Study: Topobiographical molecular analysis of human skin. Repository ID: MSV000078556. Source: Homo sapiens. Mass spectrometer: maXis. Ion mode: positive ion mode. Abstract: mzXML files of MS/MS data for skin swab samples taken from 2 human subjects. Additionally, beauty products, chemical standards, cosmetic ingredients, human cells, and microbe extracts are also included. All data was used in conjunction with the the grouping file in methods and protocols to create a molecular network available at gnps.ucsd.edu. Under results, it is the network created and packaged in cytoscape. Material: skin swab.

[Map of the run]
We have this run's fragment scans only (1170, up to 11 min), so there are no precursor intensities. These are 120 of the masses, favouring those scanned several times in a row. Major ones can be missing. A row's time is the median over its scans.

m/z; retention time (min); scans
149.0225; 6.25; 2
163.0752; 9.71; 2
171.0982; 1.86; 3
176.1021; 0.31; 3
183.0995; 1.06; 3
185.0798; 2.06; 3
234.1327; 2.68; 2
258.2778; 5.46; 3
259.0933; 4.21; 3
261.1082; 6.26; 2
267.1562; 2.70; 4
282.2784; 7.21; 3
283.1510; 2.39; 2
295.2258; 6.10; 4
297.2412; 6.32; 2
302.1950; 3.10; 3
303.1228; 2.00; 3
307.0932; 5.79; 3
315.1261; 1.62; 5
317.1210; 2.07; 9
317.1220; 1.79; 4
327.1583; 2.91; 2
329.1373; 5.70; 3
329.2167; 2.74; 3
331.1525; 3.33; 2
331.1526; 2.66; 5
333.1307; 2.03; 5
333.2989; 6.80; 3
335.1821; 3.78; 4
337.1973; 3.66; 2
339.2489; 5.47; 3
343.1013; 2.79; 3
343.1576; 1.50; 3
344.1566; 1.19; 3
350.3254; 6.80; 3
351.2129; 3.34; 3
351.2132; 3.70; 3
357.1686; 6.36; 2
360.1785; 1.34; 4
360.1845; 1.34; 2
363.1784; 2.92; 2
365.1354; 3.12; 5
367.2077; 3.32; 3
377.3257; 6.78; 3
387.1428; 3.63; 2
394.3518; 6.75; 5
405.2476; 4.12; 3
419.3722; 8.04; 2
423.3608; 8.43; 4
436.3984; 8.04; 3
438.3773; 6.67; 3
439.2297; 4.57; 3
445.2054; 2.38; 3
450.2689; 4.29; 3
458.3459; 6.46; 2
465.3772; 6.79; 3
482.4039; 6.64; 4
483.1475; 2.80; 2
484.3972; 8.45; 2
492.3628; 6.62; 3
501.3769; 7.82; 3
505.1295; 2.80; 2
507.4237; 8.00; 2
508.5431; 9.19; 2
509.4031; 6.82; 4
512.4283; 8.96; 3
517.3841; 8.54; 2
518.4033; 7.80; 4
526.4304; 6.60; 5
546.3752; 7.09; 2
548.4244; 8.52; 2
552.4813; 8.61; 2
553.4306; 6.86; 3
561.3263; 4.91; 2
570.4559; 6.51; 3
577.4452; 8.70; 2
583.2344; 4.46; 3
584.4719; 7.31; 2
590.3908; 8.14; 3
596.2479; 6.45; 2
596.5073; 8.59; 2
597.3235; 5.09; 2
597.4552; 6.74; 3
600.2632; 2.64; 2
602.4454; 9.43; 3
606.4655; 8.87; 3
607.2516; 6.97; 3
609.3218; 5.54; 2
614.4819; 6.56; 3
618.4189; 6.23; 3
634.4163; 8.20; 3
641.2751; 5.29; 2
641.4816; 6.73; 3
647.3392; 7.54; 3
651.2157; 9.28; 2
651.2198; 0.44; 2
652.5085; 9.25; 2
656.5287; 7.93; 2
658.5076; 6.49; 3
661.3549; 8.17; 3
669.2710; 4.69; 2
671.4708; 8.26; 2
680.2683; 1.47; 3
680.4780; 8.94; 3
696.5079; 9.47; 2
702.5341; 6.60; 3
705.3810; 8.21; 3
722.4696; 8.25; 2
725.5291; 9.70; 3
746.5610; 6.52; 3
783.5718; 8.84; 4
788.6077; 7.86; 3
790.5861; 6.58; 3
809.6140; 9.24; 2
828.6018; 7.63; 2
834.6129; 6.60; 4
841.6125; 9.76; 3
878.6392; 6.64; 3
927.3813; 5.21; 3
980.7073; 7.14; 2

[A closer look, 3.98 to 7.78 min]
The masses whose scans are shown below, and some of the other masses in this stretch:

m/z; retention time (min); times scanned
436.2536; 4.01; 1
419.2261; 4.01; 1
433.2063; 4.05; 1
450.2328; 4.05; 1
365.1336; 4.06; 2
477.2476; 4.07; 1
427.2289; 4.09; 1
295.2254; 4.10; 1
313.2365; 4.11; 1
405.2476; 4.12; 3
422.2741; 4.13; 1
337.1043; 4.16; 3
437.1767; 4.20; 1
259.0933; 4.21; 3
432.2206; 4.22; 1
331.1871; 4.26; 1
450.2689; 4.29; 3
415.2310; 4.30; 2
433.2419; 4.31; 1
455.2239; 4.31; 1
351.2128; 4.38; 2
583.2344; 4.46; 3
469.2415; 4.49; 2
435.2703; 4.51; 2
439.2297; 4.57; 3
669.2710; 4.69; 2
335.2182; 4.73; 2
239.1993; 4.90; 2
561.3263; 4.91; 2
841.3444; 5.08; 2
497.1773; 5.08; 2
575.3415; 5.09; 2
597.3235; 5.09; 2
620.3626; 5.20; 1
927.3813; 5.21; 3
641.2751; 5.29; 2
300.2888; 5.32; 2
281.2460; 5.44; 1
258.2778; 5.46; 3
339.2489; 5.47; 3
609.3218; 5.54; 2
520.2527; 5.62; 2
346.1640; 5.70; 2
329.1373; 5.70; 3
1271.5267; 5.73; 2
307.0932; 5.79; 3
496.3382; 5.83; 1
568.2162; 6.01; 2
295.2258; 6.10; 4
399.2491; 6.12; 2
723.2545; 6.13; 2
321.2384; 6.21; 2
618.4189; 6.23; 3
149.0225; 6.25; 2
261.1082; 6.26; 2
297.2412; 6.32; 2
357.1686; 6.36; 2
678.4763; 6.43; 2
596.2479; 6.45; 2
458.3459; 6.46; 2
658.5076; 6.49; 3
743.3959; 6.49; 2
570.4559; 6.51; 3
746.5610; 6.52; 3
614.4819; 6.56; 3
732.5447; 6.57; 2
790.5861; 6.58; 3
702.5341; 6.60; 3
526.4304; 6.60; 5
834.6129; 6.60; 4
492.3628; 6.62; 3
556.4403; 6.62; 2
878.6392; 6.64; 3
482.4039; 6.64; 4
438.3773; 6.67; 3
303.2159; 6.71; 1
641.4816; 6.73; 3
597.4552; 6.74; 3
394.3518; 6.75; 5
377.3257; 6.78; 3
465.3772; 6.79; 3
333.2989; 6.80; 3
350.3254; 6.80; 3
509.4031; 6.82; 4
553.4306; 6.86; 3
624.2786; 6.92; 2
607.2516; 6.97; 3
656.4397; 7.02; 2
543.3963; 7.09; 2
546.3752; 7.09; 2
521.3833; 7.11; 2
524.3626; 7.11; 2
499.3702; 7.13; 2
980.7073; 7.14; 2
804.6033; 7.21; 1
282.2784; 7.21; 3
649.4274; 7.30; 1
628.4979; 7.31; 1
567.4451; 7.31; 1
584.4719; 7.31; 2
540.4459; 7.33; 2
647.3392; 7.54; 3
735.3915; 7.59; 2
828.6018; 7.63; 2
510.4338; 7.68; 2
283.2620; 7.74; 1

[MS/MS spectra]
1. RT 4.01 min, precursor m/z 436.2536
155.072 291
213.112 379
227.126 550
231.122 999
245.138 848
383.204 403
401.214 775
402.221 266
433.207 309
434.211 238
The ion is C20H38NO9+. A better scan would help confirm this.
Fragment ions:
- 213.112: C11H17O4+
- 227.126: C12H19O4+
- 231.122: C11H19O5+
- 245.138: C12H21O5+
- 383.204: C20H31O7+
- 401.214: C20H33O8+

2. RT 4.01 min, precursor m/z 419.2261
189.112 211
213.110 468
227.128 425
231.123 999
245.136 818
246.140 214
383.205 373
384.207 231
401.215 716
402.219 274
Best ion formula, uncertain: C20H35O9+.
Fragment ions:
- 189.112: C9H17O4+
- 213.110: C11H17O4+
- 227.128: C12H19O4+
- 231.123: C11H19O5+
- 245.136: C12H21O5+
- 383.205: C20H31O7+
- 401.215: C20H33O8+

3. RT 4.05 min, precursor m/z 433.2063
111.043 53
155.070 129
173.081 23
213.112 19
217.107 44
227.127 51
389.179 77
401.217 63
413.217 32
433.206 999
C20H33O10+; most likely C20H32O10 as [M+H]+. No structure assigned.
Fragment ions:
- 111.043: C6H7O2+
- 155.070: C8H11O3+
- 173.081: C8H13O4+
- 213.112: C11H17O4+
- 217.107: C10H17O5+
- 227.127: C12H19O4+
- 389.179: C18H29O9+
- 433.206: precursor
Possible structures for C20H32O10 [M+H]+ (probability):
- 1,4,7,14,17,20-hexaoxacyclohexacosane-8,13,21,26-tetrone, O=C1CCCCC(=O)OCCOCCOC(=O)CCCCC(=O)OCCOCCO1, p=0.49
- not listed, p=0.51

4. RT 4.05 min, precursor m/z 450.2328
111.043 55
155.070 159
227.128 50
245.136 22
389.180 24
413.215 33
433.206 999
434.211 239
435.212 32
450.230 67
Elutes with scan 3, and the two masses fit one molecule, C20H32O10, as [M+H]+ there and [M+NH4]+ here. Tentatively 1,4,7,14,17,20-hexaoxacyclohexacosane-8,13,21,26-tetrone, O=C1CCCCC(=O)OCCOCCOC(=O)CCCCC(=O)OCCOCCO1 (C20H32O10, [M+NH4]+). Class: Carboxylic acids and derivatives.
Fragment ions:
- 111.043: C6H7O2+
- 155.070: C8H11O3+
- 227.128: C12H19O4+
- 433.206: C20H33O10+
- 450.230: precursor
Possible structures for C20H32O10 [M+NH4]+ (probability):
- 1,4,7,14,17,20-hexaoxacyclohexacosane-8,13,21,26-tetrone, O=C1CCCCC(=O)OCCOCCOC(=O)CCCCC(=O)OCCOCCO1, p=0.53
- C1COC2COC3C(COC23)OCCOCCOC2COC3C(COC23)OCCO1, p=0.09
- not listed, p=0.38

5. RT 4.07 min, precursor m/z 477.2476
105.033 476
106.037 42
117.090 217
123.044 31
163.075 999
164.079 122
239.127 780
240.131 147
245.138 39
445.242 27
The ion is C26H37O8+. Class: Benzene and substituted derivatives.
Fragment ions:
- 105.033: C7H5O+
- 117.090: C6H13O2+
- 163.075: C10H11O2+
- 239.127: C13H19O4+

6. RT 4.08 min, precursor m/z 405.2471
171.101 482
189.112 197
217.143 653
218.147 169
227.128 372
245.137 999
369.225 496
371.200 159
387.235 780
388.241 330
Best ion formula, uncertain: C20H37O8+.
Fragment ions:
- 171.101: C9H15O3+
- 189.112: C9H17O4+
- 217.143: C11H21O4+
- 227.128: C12H19O4+
- 245.137: C12H21O5+
- 369.225: C20H33O6+
- 371.200: C19H31O7+
- 387.235: C20H35O7+

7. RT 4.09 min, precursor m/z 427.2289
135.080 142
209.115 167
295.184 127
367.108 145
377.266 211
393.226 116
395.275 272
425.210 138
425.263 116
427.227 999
The ion is C20H36NaO8+. Another ion of the same compound would help confirm this.

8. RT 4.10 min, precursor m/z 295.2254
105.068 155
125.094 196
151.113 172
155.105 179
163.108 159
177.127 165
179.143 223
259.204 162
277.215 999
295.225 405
Best ion formula, uncertain: C18H31O3+.
Fragment ions:
- 105.068: C8H9+
- 125.094: C8H13O+
- 155.105: C9H15O2+
- 177.127: C12H17O+
- 179.143: C12H19O+
- 259.204: C18H27O+
- 277.215: C18H29O2+
- 295.225: precursor

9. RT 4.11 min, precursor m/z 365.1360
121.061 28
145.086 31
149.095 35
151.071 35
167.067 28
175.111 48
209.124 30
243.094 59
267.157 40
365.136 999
Best ion formula, uncertain: C20H22NaO5+. Another ion of the same compound would help confirm this.

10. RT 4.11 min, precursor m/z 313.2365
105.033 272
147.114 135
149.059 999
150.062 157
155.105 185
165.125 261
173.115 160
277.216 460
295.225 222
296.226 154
Best ion formula, uncertain: C18H33O4+.
Fragment ions:
- 105.033: C7H5O+
- 149.059: C9H9O2+
- 155.105: C9H15O2+
- 165.125: C11H17O+
- 173.115: C9H17O3+
- 277.216: C18H29O2+
- 295.225: C18H31O3+

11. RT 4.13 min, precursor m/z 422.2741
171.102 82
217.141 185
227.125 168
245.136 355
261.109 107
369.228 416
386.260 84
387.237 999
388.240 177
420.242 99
Best ion formula, uncertain: C20H40NO8+.
Fragment ions:
- 171.102: C9H15O3+
- 217.141: C11H21O4+
- 227.125: C12H19O4+
- 245.136: C12H21O5+
- 369.228: C20H33O6+
- 387.237: C20H35O7+

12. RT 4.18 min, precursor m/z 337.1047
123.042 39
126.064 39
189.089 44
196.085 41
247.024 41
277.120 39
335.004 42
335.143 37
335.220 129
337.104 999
The ion is C18H18NaO5+. Another ion of the same compound would help confirm this.

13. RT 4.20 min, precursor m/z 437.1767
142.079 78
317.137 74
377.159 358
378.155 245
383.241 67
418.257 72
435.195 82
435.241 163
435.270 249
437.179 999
Best ion formula, uncertain: C20H30NaO9+. A better scan would help confirm this.

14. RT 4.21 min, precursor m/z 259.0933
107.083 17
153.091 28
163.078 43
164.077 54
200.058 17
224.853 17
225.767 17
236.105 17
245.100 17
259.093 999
The ion is C13H16NaO4+. Another ion of the same compound would help confirm this.

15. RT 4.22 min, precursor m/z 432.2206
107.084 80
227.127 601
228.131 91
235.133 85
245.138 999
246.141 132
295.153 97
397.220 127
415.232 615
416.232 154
C20H34NO9+; most likely C20H30O9 as [M+NH4]+. No structure assigned. A better scan would help confirm this.
Fragment ions:
- 107.084: C8H11+
- 227.127: C12H19O4+
- 235.133: C14H19O3+
- 245.138: C12H21O5+
- 295.153: C16H23O5+
Possible structures for C20H30O9 [M+NH4]+ (probability):
- C=C(CCOC(C)=O)CC1CC(OC(C)=O)C(OC(C)=O)C(CCOC(C)=O)O1, p=0.11
- not listed, p=0.89

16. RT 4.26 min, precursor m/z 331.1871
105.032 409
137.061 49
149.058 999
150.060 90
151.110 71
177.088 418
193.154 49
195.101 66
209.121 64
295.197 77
Best ion formula, uncertain: C18H28NaO4+. A better scan would help confirm this.
Fragment ions:
- 149.058: C9H9O2+
- 193.154: C11H22NaO+
- 195.101: C11H15O3+

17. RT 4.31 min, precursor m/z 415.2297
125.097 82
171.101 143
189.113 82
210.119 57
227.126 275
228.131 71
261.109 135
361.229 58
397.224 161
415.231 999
Best ion formula, uncertain: C21H35O8+. Another ion of the same compound would help confirm this.

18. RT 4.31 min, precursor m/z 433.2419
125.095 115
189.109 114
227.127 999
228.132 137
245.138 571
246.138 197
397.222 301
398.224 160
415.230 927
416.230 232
Best ion formula, uncertain: C21H37O9+.
Fragment ions:
- 125.095: C8H13O+
- 189.109: C9H17O4+
- 227.127: C12H19O4+
- 245.138: C12H21O5+
- 397.222: C21H33O7+
- 415.230: C21H35O8+

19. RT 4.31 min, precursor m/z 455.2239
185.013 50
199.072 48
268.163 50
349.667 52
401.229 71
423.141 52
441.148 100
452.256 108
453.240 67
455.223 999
The ion is C21H36NaO9+. Another ion of the same compound would help confirm this.

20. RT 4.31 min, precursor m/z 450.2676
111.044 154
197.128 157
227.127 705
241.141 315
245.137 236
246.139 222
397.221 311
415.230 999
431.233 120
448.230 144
Best ion formula, uncertain: C21H40NO9+.
Fragment ions:
- 111.044: C6H7O2+
- 227.127: C12H19O4+
- 241.141: C13H21O4+
- 245.137: C12H21O5+
- 397.221: C21H33O7+
- 415.230: C21H35O8+

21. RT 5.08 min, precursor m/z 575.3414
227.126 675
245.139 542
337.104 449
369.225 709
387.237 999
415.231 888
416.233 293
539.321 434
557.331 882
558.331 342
C29H51O11+; most likely C29H50O11 as [M+H]+. No structure assigned. Class: Glycerolipids.
Fragment ions:
- 227.126: C12H19O4+
- 245.139: C12H21O5+
- 369.225: C20H33O6+
- 387.237: C20H35O7+
- 415.231: C21H35O8+
- 539.321: C29H47O9+
- 557.331: C29H49O10+

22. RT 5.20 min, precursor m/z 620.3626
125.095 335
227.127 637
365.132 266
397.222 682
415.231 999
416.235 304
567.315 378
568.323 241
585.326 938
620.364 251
The ion is C30H54NO12+.
Fragment ions:
- 125.095: C8H13O+
- 227.127: C12H19O4+
- 397.222: C21H33O7+
- 415.231: C21H35O8+
- 567.315: C30H47O10+
- 585.326: C30H49O11+
- 620.364: precursor

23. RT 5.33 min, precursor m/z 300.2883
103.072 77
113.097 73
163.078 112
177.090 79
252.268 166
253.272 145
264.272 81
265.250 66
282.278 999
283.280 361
The ion is C18H38NO2+.
Fragment ions:
- 113.097: C7H13O+
- 252.268: C17H34N+
- 265.250: C18H33O+
- 282.278: C18H36NO+

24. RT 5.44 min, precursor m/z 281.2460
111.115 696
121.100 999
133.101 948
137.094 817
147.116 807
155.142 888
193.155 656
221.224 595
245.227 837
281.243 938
The ion is C18H33O2+.
Fragment ions:
- 111.115: C8H15+
- 121.100: C9H13+
- 133.101: C10H13+
- 137.094: C9H13O+
- 147.116: C11H15+
- 155.142: C10H19O+
- 221.224: C16H29+
- 245.227: C18H29+
- 281.243: precursor

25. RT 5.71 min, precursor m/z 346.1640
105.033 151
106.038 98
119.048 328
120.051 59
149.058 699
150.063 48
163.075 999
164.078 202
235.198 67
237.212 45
C19H24NO5+; most likely C19H20O5 as [M+NH4]+. No structure assigned. Class: Benzene and substituted derivatives.
Fragment ions:
- 105.033: C7H5O+
- 119.048: C8H7O+
- 149.058: C9H9O2+
- 163.075: C10H11O2+
Possible structures for C19H20O5 [M+NH4]+ (probability):
- 2-(2-benzoyloxyethoxy)ethyl 4-methylbenzoate, Cc1ccc(C(=O)OCCOCCOC(=O)c2ccccc2)cc1, p=0.40
- not listed, p=0.60

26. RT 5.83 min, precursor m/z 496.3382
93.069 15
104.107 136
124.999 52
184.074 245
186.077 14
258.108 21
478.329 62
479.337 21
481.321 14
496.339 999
The ion is C24H51NO7P+. Class: Glycerophospholipids.
Fragment ions:
- 93.069: C7H9+
- 104.107: C5H14NO+
- 124.999: C2H6O4P+
- 478.329: C24H49NO6P+
- 496.339: precursor

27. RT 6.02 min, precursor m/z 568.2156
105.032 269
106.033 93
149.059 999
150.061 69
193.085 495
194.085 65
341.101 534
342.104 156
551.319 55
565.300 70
C30H34NO10+; most likely C30H30O10 as [M+NH4]+. No structure assigned. Class: Benzene and substituted derivatives.
Fragment ions:
- 105.032: C7H5O+
- 149.059: C9H9O2+
- 193.085: C11H13O3+
- 341.101: C19H17O6+
Possible structures for C30H30O10 [M+NH4]+ (probability):
- O=C(OCCOCCOC(=O)c1ccc(C(=O)OCCOCCOC(=O)c2ccccc2)cc1)c1ccccc1 (in silico), p=0.13
- O=C(OCCOCCOC(=O)c1ccccc1C(=O)OCCOCCOC(=O)c1ccccc1)c1ccccc1 (in silico), p=0.07
- not listed, p=0.80

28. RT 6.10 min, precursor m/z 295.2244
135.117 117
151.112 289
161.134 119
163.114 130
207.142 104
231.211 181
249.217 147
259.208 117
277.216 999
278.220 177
The ion is C18H31O3+.
Fragment ions:
- 135.117: C10H15+
- 151.112: C10H15O+
- 231.211: C17H27+
- 249.217: C17H29O+
- 277.216: C18H29O2+

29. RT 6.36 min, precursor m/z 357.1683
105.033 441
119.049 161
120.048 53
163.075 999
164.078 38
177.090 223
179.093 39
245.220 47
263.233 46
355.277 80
C21H25O5+; most likely C21H24O5 as [M+H]+. No structure assigned. Class: Benzene and substituted derivatives.
Fragment ions:
- 105.033: C7H5O+
- 119.049: C8H7O+
- 163.075: C10H11O2+
- 177.090: C11H13O2+

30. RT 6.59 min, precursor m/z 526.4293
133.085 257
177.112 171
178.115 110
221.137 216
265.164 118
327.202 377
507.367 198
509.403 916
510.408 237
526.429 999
C27H60NO8+; most likely C27H56O8 as [M+NH4]+. No structure assigned. Class: Organooxygen compounds.
Fragment ions:
- 265.164: C12H25O6+
- 327.202: C14H31O8+
- 509.403: C27H57O8+
- 526.429: precursor
Possible structures for C27H56O8 [M+NH4]+ (probability):
- CC(C)CCCCCCCCCCOCCOCCOCCOCCOCCOCCOCCO, p=0.15
- CCCCCCCCCCCCCOCCOCCOCCOCCOCCOCCOCCO, p=0.13
- not listed, p=0.72

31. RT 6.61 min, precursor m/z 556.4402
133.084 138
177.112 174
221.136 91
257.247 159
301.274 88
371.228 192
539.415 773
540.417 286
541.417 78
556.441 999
C28H62NO9+; most likely C28H58O9 as [M+NH4]+. No structure assigned. Class: Organooxygen compounds.
Fragment ions:
- 133.084: C6H13O3+
- 177.112: C8H17O4+
- 221.136: C10H21O5+
- 257.247: C16H33O2+
- 301.274: C18H37O3+
- 371.228: C16H35O9+
- 539.415: C28H59O9+
Possible structures for C28H58O9 [M+NH4]+ (probability):
- Octaethylene glycol monododecyl ether, CCCCCCCCCCCCOCCOCCOCCOCCOCCOCCOCCOCCO, p=0.46
- not listed, p=0.54

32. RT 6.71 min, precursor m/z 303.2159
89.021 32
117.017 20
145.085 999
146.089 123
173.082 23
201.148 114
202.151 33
C16H31O5+; most likely C16H30O5 as [M+H]+. No structure assigned. Class: Fatty Acyls.
Fragment ions:
- 145.085: C7H13O3+
- 201.148: C11H21O3+
Possible structures for C16H30O5 [M+H]+ (probability):
- dibutyl 2-butoxybutanedioate, CCCCOC(=O)CC(OCCCC)C(=O)OCCCC, p=0.50
- bis(2-methylpropyl) 2-(2-methylpropoxy)butanedioate, CC(C)COC(=O)CC(OCC(C)C)C(=O)OCC(C)C, p=0.15
- not listed, p=0.35

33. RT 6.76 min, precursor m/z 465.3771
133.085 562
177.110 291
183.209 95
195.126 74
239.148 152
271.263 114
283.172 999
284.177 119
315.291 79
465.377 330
C25H53O7+; most likely C25H52O7 as [M+H]+. No structure assigned. Class: Organooxygen compounds.
Fragment ions:
- 183.209: C13H27+
- 239.148: C10H23O6+
- 271.263: C17H35O2+
- 283.172: C12H27O7+
- 315.291: C19H39O3+
- 465.377: precursor
Possible structures for C25H52O7 [M+H]+ (probability):
- CCCCCCCCCCCCCOCCOCCOCCOCCOCCOCCO, p=0.08
- CCCCCCCCC(CCCC)OCCOCCOCCOCCOCCOCCO, p=0.04
- CCCCCCCC(CCCCC)OCCOCCOCCOCCOCCOCCO, p=0.04
- CCCCCCCCCCCC(C)OCCOCCOCCOCCOCCOCCO (in silico), p=0.03
- not listed, p=0.81

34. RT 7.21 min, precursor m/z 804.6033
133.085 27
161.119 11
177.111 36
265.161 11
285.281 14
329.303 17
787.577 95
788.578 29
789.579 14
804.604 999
C40H86NO14+; most likely C40H82O14 as [M+NH4]+. No structure assigned. Class: Organooxygen compounds.
Fragment ions:
- 133.085: C6H13O3+
- 177.111: C8H17O4+
- 265.161: C12H25O6+
- 329.303: C20H41O3+
- 787.577: C40H83O14+
- 804.604: precursor
Possible structures for C40H82O14 [M+NH4]+ (probability):
- CCCCCCCCCCCCCCOCCOCCOCCOCCOCCOCCOCCOCCOCCOCCOCCOCCOCCO, p=0.41
- not listed, p=0.59

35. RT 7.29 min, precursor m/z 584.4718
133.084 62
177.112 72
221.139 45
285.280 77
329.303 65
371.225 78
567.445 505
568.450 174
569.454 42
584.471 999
[M+NH4]+ of C30H62O9; a weak lead is CCCCCCCCCCCCCCOCCOCCOCCOCCOCCOCCOCCOCCO or something close to it. Class: Organooxygen compounds.
Fragment ions:
- 133.084: C6H13O3+
- 177.112: C8H17O4+
- 221.139: C10H21O5+
- 285.280: C18H37O2+
- 371.225: C16H35O9+
- 567.445: C30H63O9+
- 584.471: precursor

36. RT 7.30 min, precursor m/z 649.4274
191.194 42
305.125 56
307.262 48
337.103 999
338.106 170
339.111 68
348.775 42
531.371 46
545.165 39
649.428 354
Best ion formula, uncertain: C32H66KO10+. Another ion of the same compound would help confirm this.
Fragment ions:
- 307.262: C20H35O2+
- 649.428: precursor

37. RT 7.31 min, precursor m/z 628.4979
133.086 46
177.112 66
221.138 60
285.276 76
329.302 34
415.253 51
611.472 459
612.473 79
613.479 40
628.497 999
C32H70NO10+; most likely C32H66O10 as [M+NH4]+. No structure assigned. Class: Organooxygen compounds.
Fragment ions:
- 133.086: C6H13O3+
- 177.112: C8H17O4+
- 221.138: C10H21O5+
- 285.276: C18H37O2+
- 329.302: C20H41O3+
- 415.253: C18H39O10+
- 611.472: C32H67O10+
- 628.497: precursor
Possible structures for C32H66O10 [M+NH4]+ (probability):
- CCCCCCCCCCCCCCOCCOCCOCCOCCOCCOCCOCCOCCOCCO, p=0.53
- not listed, p=0.47

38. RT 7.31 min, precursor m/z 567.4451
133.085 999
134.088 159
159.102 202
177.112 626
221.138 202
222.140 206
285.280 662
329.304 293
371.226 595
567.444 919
Elutes with scan 35, and together they fit one molecule, C30H62O9, as [M+NH4]+ there and [M+H]+ here. That would make the ion C30H63O9+.
Fragment ions:
- 133.085: C6H13O3+
- 159.102: C8H15O3+
- 177.112: C8H17O4+
- 221.138: C10H21O5+
- 285.280: C18H37O2+
- 329.304: C20H41O3+
- 371.226: C16H35O9+
- 567.444: precursor
Possible structures for C30H62O9 [M+H]+ (probability):
- CCCCCCCCCCCCCCOCCOCCOCCOCCOCCOCCOCCOCCO, p=0.44
- CC(C)(C)OCCCCCCCCCCCCOCCOCCOCCOCCOCCOCCOCCO, p=0.04
- not listed, p=0.52

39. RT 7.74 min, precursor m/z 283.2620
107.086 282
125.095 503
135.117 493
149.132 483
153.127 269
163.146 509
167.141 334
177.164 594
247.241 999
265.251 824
C18H35O2+; most likely C18H34O2 as [M+H]+. No structure assigned.
Fragment ions:
- 107.086: C8H11+
- 125.095: C8H13O+
- 135.117: C10H15+
- 149.132: C11H17+
- 153.127: C10H17O+
- 167.141: C11H19O+
- 247.241: C18H31+
- 265.251: C18H33O+

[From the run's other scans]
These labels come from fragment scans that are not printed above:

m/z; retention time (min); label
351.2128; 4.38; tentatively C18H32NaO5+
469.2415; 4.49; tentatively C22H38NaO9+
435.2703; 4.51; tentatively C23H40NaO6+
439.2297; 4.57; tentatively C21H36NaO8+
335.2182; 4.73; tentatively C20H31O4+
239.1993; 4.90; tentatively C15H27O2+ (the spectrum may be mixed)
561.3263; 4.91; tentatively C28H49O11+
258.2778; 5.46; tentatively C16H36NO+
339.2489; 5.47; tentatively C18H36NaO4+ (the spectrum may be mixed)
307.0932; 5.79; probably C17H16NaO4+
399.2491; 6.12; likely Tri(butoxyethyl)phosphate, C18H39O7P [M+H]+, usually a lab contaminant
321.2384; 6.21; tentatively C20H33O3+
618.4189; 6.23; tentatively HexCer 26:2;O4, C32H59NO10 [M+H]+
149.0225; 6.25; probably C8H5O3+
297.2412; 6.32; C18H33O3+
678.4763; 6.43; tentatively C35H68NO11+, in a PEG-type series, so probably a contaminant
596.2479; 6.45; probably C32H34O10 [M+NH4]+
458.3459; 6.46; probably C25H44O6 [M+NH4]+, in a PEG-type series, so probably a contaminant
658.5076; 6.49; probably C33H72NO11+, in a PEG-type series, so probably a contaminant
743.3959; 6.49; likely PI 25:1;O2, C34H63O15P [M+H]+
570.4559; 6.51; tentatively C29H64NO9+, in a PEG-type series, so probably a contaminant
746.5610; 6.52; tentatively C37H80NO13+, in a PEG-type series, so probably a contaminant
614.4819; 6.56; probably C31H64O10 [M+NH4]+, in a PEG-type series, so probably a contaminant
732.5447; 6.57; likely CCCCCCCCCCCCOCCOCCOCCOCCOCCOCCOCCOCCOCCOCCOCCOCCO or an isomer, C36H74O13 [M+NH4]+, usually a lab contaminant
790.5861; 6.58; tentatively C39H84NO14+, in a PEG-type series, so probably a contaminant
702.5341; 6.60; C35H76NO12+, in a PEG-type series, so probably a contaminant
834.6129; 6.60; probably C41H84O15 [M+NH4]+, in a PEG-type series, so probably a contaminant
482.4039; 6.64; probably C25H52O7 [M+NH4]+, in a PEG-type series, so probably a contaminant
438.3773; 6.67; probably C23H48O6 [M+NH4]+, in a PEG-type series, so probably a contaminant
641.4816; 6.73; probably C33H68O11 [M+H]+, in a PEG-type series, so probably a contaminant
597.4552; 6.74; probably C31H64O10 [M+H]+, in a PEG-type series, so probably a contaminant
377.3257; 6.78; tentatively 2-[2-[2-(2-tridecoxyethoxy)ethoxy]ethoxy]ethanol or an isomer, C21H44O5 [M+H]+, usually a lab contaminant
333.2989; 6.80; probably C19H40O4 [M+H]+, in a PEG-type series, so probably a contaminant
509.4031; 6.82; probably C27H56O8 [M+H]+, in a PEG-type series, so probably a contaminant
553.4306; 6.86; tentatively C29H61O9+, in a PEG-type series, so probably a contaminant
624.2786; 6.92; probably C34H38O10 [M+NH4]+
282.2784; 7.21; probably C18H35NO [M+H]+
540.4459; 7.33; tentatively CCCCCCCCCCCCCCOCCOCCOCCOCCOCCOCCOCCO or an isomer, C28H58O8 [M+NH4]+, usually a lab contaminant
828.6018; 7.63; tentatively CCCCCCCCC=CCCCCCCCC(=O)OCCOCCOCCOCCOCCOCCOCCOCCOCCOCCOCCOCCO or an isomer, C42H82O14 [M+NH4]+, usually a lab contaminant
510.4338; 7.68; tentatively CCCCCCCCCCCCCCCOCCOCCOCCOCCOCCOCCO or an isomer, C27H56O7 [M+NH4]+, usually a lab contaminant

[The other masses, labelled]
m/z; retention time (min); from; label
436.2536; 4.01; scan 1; probably C20H38NO9+
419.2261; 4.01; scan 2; tentatively C20H35O9+
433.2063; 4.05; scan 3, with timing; probably [M+H]+ of the molecule that gives 450.2328 (C20H32O10), usually a lab contaminant
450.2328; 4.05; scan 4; tentatively 1,4,7,14,17,20-hexaoxacyclohexacosane-8,13,21,26-tetrone, C20H32O10 [M+NH4]+, usually a lab contaminant
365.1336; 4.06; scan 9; tentatively C20H22NaO5+
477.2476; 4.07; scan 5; C26H37O8+
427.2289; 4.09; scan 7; probably C20H36NaO8+
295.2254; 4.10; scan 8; tentatively C18H31O3+
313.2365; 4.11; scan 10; tentatively C18H33O4+
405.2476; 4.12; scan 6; tentatively C20H37O8+
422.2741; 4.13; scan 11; tentatively C20H40NO8+
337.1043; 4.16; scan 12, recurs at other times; probably C18H18NaO5+ (perhaps background, or a peak's tail)
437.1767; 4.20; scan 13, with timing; probably [M+Na]+ of the molecule that gives 432.2206 (C20H30O9)
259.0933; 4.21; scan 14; probably C13H16NaO4+
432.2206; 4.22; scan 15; probably C20H30O9 [M+NH4]+
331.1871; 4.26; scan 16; tentatively C18H28NaO4+
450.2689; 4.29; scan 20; tentatively C21H40NO9+
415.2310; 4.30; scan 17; tentatively C21H35O8+
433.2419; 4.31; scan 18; tentatively C21H37O9+
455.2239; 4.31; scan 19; probably C21H36NaO9+
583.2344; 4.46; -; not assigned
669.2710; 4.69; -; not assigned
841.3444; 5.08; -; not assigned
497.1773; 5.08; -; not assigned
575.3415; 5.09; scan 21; probably C29H50O11 [M+H]+
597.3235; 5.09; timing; probably [M+Na]+ of the molecule that gives 575.3415 (C29H50O11)
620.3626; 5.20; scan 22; C30H54NO12+
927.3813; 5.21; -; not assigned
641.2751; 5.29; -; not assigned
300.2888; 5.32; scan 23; C18H38NO2+
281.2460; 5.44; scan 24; C18H33O2+
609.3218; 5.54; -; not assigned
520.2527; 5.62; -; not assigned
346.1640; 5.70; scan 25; probably C19H20O5 [M+NH4]+
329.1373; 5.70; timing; probably [M+H]+ of the molecule that gives 346.1640 (C19H20O5)
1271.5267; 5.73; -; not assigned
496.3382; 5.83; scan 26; C24H51NO7P+
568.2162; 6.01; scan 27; probably C30H30O10 [M+NH4]+
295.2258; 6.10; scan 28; C18H31O3+
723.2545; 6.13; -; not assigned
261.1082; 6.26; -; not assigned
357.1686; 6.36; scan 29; probably C21H24O5 [M+H]+
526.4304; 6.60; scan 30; probably C27H56O8 [M+NH4]+, in a PEG-type series, so probably a contaminant
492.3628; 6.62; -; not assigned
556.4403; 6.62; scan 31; probably C28H58O9 [M+NH4]+
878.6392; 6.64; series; likely an ethoxylated polymer, in a series with steps of C2H4O
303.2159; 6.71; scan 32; probably C16H30O5 [M+H]+
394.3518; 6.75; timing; probably [M+NH4]+ of the molecule that gives 377.3257 (C21H44O5), usually a lab contaminant
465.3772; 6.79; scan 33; probably C25H52O7 [M+H]+, in a PEG-type series, so probably a contaminant
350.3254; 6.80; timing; probably [M+NH4]+ of the molecule that gives 333.2989 (C19H40O4), in a PEG-type series, so probably a contaminant
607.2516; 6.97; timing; probably [M+H]+ of the molecule that gives 624.2786 (C34H38O10)
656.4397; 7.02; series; likely an ethoxylated polymer, in a series with steps of C2H4O
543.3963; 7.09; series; likely an ethoxylated polymer, in a series with steps of C2H4O
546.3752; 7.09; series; likely an ethoxylated polymer, in a series with steps of C2H4O
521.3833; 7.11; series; likely an ethoxylated polymer, in a series with steps of C2H4O
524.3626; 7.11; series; likely an ethoxylated polymer, in a series with steps of C2H4O
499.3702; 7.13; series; likely an ethoxylated polymer, in a series with steps of C2H4O
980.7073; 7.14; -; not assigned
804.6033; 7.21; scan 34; probably C40H82O14 [M+NH4]+
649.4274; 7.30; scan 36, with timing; probably [M+K]+ of the molecule that gives 628.4979 (C32H66O10), in a PEG-type series, so probably a contaminant
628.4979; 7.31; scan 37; probably C32H66O10 [M+NH4]+, in a PEG-type series, so probably a contaminant
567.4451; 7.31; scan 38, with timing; probably [M+H]+ of the molecule that gives 584.4719 (tentatively CCCCCCCCCCCCCCOCCOCCOCCOCCOCCOCCOCCOCCO or an isomer), usually a lab contaminant
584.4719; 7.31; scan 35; tentatively CCCCCCCCCCCCCCOCCOCCOCCOCCOCCOCCOCCOCCO or an isomer, C30H62O9 [M+NH4]+, usually a lab contaminant
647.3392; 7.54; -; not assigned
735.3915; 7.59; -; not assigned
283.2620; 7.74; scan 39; probably C18H34O2 [M+H]+

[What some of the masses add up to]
- At 4.05 min, 2 masses probably come from one molecule, tentatively 1,4,7,14,17,20-hexaoxacyclohexacosane-8,13,21,26-tetrone (C20H32O10), usually a lab contaminant: 450.2328 [M+NH4]+ and 433.2063 [M+H]+.
- At 4.22 min, 2 masses probably come from one molecule, C20H30O9: 432.2206 [M+NH4]+ and 437.1767 [M+Na]+.
- At 5.09 min, 2 masses probably come from one molecule, C29H50O11: 575.3415 [M+H]+ and 597.3235 [M+Na]+.
- At 5.70 min, 2 masses probably come from one molecule, C19H20O5: 346.1640 [M+NH4]+ and 329.1373 [M+H]+.
- At 6.78 min, 2 masses probably come from one molecule, tentatively 2-[2-[2-(2-tridecoxyethoxy)ethoxy]ethoxy]ethanol or an isomer (C21H44O5), usually a lab contaminant: 377.3257 [M+H]+ and 394.3518 [M+NH4]+.
- At 6.80 min, 2 masses probably come from one molecule, C19H40O4, in a PEG-type series, so probably a contaminant: 333.2989 [M+H]+ and 350.3254 [M+NH4]+.
- At 6.92 min, 2 masses probably come from one molecule, C34H38O10: 624.2786 [M+NH4]+ and 607.2516 [M+H]+.
- At 7.31 min, 2 masses probably come from one molecule, C32H66O10, in a PEG-type series, so probably a contaminant: 628.4979 [M+NH4]+ and 649.4274 [M+K]+.
- At 7.31 min, 2 masses probably come from one molecule, tentatively CCCCCCCCCCCCCCOCCOCCOCCOCCOCCOCCOCCOCCO or an isomer (C30H62O9), usually a lab contaminant: 584.4719 [M+NH4]+ and 567.4451 [M+H]+.